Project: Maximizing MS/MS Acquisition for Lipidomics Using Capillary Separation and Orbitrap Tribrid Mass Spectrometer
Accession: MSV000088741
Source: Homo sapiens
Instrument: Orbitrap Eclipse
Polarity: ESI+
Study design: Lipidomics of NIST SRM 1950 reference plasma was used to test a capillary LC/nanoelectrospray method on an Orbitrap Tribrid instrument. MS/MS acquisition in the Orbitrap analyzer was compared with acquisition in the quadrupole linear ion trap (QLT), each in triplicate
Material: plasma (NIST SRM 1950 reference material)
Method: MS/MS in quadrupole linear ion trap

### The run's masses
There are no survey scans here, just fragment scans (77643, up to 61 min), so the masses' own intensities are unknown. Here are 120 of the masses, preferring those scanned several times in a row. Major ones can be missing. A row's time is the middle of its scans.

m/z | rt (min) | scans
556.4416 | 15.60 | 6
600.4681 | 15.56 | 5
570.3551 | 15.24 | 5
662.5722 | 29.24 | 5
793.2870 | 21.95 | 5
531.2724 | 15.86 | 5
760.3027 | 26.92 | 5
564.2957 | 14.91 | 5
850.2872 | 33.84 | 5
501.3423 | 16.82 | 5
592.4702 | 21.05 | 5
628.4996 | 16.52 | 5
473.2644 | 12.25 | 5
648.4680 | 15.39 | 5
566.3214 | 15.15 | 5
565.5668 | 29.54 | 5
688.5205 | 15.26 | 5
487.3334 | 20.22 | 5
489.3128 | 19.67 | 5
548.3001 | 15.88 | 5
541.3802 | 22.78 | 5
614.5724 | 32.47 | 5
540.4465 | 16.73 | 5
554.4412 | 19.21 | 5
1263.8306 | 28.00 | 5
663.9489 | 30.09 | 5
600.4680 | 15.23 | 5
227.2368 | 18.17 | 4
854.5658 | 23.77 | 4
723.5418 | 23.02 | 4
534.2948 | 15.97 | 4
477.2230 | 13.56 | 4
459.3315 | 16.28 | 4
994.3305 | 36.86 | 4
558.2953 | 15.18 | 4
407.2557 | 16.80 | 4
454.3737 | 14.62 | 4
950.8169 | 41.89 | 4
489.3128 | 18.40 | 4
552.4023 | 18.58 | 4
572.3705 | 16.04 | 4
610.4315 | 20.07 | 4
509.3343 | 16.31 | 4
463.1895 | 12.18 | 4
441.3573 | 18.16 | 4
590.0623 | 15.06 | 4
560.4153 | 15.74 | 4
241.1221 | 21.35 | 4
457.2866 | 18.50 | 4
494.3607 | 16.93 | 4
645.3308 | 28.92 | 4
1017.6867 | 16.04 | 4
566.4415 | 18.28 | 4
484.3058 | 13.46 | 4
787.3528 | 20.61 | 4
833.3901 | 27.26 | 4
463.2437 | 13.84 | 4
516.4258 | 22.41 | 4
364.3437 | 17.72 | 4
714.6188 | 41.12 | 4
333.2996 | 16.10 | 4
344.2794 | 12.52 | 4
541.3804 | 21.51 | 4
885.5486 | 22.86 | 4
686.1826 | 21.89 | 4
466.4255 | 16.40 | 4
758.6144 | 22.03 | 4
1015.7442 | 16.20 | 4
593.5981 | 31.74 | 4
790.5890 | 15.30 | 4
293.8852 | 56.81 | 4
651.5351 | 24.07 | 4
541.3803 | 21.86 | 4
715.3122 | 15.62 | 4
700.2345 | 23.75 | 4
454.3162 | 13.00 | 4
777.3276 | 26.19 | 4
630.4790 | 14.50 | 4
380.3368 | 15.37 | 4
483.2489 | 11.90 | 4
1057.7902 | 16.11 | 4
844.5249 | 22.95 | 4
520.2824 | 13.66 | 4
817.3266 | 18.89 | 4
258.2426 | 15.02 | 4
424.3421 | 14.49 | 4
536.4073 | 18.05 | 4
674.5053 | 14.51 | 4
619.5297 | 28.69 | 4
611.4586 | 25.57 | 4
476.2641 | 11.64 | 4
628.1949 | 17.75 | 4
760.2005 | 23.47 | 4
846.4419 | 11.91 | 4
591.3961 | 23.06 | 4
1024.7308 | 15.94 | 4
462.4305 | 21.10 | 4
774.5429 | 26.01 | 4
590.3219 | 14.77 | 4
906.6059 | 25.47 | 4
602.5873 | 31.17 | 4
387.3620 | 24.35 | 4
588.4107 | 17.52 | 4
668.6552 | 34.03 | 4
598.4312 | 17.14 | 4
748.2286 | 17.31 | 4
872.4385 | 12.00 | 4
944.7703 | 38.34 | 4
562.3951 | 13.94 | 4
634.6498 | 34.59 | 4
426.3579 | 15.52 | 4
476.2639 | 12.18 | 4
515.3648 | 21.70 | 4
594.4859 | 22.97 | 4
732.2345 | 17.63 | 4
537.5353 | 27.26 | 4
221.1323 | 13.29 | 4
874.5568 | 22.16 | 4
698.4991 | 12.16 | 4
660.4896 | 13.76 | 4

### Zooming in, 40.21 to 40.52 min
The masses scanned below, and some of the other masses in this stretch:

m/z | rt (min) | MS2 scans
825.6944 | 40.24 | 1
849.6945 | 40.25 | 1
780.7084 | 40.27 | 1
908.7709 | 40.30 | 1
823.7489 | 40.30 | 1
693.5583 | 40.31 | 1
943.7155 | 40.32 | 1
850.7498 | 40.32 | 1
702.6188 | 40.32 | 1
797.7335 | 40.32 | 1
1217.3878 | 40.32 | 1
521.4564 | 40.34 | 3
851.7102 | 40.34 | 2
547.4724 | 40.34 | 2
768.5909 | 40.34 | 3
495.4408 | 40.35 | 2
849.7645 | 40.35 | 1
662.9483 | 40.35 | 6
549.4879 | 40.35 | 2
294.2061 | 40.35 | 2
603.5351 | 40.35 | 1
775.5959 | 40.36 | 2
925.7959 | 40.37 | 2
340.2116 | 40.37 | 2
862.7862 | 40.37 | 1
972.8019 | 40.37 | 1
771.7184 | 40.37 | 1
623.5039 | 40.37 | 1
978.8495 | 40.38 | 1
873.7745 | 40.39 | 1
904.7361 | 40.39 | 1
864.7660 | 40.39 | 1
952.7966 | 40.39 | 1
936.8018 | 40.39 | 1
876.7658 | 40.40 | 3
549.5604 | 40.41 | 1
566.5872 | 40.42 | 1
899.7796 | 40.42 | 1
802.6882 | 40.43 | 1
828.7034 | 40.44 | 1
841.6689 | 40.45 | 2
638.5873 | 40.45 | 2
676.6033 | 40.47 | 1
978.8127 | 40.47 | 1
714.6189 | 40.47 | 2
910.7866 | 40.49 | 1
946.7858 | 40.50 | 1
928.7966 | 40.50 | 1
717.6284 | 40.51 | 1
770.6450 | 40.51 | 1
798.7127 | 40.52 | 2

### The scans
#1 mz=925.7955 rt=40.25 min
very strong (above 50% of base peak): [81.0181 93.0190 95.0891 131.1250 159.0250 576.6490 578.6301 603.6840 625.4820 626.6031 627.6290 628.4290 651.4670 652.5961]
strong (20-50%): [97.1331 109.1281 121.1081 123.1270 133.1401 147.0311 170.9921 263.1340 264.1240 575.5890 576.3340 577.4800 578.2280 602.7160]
Best ion formula, uncertain: C58H105N2O6+. Another ion of the same compound would help confirm this.

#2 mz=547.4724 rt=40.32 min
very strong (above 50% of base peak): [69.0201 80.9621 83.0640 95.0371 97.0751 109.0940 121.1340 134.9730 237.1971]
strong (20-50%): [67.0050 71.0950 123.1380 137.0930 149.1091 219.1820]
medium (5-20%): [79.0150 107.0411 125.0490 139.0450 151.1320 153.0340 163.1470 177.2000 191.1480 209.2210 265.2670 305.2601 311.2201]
Ion formula C35H63O4+; adduct and structure open. This scan alone may not settle the call.

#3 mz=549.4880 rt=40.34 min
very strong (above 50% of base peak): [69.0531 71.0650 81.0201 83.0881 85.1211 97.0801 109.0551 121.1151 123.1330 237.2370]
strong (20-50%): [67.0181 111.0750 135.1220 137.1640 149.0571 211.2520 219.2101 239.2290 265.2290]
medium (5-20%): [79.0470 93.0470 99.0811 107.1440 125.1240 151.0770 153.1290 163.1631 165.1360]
Ion formula C35H65O4+; adduct and structure open. This scan alone may not settle the call.

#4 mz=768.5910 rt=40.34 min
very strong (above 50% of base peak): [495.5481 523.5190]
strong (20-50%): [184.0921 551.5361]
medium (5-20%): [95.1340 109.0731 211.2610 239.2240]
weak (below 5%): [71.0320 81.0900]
A weak lead: PC 36:2, C44H84NO8P, [M+H-H2O]+.

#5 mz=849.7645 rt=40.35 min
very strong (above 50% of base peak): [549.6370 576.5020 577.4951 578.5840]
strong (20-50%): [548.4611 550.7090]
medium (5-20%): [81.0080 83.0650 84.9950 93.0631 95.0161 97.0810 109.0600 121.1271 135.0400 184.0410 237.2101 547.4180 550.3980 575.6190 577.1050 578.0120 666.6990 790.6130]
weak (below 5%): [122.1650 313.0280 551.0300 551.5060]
Best ion formula, uncertain: C52H101N2O6+. Another ion of the same compound would help confirm this.

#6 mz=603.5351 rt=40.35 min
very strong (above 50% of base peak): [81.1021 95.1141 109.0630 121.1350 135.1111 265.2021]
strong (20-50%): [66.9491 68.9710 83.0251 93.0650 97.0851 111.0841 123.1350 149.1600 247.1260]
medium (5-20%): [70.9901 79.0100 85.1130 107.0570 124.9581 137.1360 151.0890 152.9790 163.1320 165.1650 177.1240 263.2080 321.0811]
Best ion formula, uncertain: C39H71O4+.

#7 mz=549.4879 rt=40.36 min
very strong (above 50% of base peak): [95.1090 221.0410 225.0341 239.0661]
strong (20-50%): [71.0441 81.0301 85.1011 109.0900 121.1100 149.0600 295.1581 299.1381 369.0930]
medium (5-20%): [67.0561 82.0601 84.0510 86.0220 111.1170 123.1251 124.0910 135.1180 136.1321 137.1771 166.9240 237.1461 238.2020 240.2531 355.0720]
Ion formula C35H65O4+; adduct and structure open. This scan alone may not settle the call. Much of the strong signal is not assigned to this ion.

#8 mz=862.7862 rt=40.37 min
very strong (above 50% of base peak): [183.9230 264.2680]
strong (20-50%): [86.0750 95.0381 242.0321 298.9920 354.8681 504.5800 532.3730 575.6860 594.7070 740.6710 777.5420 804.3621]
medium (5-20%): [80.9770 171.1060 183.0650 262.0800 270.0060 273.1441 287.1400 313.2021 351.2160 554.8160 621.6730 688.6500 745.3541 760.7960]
Ion formula C54H104NO6+; adduct and structure open.

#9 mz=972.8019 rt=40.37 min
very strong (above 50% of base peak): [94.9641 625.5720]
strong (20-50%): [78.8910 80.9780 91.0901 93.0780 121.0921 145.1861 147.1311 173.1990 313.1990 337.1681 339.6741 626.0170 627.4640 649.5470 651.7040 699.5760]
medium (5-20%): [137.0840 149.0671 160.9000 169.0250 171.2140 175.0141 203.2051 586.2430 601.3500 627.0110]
Ion formula C63H106NO6+; adduct and structure open. Much of the strong signal is not assigned to this ion.

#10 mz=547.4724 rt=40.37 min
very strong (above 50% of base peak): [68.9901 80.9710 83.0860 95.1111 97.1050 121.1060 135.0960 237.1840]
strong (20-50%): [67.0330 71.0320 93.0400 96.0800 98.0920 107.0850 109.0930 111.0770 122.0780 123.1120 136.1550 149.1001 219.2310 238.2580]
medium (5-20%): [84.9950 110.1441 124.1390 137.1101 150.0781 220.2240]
Best ion formula, uncertain: C35H63O4+. Much of the strong signal is not assigned to this ion.

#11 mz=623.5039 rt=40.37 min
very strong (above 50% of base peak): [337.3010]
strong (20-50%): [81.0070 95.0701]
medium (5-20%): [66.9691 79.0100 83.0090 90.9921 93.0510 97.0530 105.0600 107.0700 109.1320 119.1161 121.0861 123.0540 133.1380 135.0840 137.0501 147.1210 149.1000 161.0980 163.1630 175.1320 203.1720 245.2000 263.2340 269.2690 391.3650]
Best ion formula, uncertain: C39H68NaO4+. Another ion of the same compound would help confirm this. Much of the strong signal is not assigned to this ion.

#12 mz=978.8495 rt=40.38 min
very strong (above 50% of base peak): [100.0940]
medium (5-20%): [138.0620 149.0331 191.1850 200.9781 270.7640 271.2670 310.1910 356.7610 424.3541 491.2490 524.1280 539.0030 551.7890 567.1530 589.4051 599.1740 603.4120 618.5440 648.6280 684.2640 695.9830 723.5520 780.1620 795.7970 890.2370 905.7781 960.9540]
Best ion formula, uncertain: C63H112NO6+. Much of the strong signal is not assigned to this ion.

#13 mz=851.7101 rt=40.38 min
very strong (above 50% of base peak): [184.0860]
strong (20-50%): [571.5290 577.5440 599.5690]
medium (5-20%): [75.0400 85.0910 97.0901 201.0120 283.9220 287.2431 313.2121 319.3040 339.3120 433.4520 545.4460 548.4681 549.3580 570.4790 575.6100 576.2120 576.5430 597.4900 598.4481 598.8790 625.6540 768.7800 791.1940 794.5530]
Ion formula C53H96NaO6+; adduct and structure open. This scan alone may not settle the call.

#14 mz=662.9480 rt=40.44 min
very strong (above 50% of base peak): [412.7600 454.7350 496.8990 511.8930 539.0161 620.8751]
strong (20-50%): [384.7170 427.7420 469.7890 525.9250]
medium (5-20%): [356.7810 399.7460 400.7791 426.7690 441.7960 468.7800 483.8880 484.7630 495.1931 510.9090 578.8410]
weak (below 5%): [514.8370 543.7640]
Reads as inorganic or metal-containing ion.

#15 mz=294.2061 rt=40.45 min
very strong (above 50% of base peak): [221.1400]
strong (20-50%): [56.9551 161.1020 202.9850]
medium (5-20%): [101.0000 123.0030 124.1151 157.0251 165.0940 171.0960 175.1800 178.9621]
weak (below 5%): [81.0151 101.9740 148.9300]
Best ion formula, uncertain: C17H28NO3+. Much of the strong signal is not assigned to this ion.

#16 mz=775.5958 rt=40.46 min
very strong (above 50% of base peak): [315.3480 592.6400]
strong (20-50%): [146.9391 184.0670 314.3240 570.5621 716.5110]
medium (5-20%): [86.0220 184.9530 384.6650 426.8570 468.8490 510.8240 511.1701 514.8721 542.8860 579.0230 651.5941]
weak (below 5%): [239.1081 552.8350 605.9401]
Best ion formula, uncertain: C42H84N2O8P+. Much of the strong signal is not assigned to this ion.

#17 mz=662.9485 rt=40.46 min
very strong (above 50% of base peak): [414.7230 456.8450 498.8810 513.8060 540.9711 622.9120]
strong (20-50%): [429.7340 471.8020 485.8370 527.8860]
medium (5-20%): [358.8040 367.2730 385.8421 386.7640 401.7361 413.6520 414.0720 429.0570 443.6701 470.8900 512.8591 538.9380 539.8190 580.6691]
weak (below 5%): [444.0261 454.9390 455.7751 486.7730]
Reads as inorganic or metal-containing ion.

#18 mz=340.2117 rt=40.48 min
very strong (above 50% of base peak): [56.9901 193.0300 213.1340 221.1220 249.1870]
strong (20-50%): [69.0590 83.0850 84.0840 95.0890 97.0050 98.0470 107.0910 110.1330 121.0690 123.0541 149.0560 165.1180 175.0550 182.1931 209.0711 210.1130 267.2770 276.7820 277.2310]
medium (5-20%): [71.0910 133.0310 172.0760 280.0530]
Best ion formula, uncertain: C18H30NO5+.

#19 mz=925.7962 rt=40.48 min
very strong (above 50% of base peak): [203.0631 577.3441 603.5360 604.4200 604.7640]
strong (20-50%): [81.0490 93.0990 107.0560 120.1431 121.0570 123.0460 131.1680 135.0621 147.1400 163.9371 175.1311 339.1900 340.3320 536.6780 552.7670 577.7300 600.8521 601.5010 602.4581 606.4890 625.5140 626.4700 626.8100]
Best ion formula, uncertain: C58H105N2O6+. Another ion of the same compound would help confirm this.

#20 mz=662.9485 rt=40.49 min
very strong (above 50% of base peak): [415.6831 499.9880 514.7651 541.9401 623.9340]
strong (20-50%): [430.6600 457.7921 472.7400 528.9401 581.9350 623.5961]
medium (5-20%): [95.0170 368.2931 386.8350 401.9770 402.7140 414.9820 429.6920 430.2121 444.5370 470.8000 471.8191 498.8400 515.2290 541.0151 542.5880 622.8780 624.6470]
Reads as inorganic or metal-containing ion.

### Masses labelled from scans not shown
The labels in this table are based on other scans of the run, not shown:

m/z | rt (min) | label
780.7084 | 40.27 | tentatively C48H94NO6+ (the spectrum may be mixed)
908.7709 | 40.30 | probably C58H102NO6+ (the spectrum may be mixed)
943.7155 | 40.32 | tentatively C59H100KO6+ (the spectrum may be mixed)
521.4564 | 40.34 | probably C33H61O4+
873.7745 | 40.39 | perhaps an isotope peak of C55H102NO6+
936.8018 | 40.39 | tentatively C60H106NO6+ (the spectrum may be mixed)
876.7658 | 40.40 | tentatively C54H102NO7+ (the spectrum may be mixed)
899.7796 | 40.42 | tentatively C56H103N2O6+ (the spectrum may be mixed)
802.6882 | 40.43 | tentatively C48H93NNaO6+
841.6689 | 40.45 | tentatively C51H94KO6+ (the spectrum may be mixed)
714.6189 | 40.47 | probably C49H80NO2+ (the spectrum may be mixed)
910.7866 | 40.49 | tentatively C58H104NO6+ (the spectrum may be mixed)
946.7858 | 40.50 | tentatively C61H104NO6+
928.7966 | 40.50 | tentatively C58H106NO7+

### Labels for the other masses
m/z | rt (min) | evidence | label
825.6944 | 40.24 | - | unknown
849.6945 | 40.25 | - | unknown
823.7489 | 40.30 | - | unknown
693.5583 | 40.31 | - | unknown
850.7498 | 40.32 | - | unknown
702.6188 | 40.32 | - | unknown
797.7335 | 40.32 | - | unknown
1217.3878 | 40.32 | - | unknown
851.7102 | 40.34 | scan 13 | probably C53H96NaO6+
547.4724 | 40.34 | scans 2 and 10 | probably C35H63O4+
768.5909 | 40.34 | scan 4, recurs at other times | tentatively PC 36:2, C44H84NO8P [M+H-H2O]+ (perhaps background, or a peak's tail)
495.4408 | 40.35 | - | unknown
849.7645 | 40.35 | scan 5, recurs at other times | tentatively C52H101N2O6+ (perhaps background, or a peak's tail)
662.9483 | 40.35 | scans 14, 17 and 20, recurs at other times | probably an inorganic or metal-containing ion (perhaps background, or a peak's tail)
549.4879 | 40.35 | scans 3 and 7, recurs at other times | probably C35H65O4+ (perhaps background, or a peak's tail)
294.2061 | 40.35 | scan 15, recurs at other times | tentatively C17H28NO3+ (the spectrum may be mixed) (perhaps background, or a peak's tail)
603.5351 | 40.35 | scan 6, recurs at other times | tentatively C39H71O4+ (perhaps background, or a peak's tail)
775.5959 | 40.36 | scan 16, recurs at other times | tentatively C42H84N2O8P+ (the spectrum may be mixed) (perhaps background, or a peak's tail)
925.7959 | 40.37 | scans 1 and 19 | tentatively C58H105N2O6+
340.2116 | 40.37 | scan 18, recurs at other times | tentatively C18H30NO5+ (perhaps background, or a peak's tail)
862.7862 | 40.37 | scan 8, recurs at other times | probably C54H104NO6+ (perhaps background, or a peak's tail)
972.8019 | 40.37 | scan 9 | probably C63H106NO6+ (the spectrum may be mixed)
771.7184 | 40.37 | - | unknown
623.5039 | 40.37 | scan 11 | tentatively C39H68NaO4+ (the spectrum may be mixed)
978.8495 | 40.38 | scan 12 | tentatively C63H112NO6+ (the spectrum may be mixed)
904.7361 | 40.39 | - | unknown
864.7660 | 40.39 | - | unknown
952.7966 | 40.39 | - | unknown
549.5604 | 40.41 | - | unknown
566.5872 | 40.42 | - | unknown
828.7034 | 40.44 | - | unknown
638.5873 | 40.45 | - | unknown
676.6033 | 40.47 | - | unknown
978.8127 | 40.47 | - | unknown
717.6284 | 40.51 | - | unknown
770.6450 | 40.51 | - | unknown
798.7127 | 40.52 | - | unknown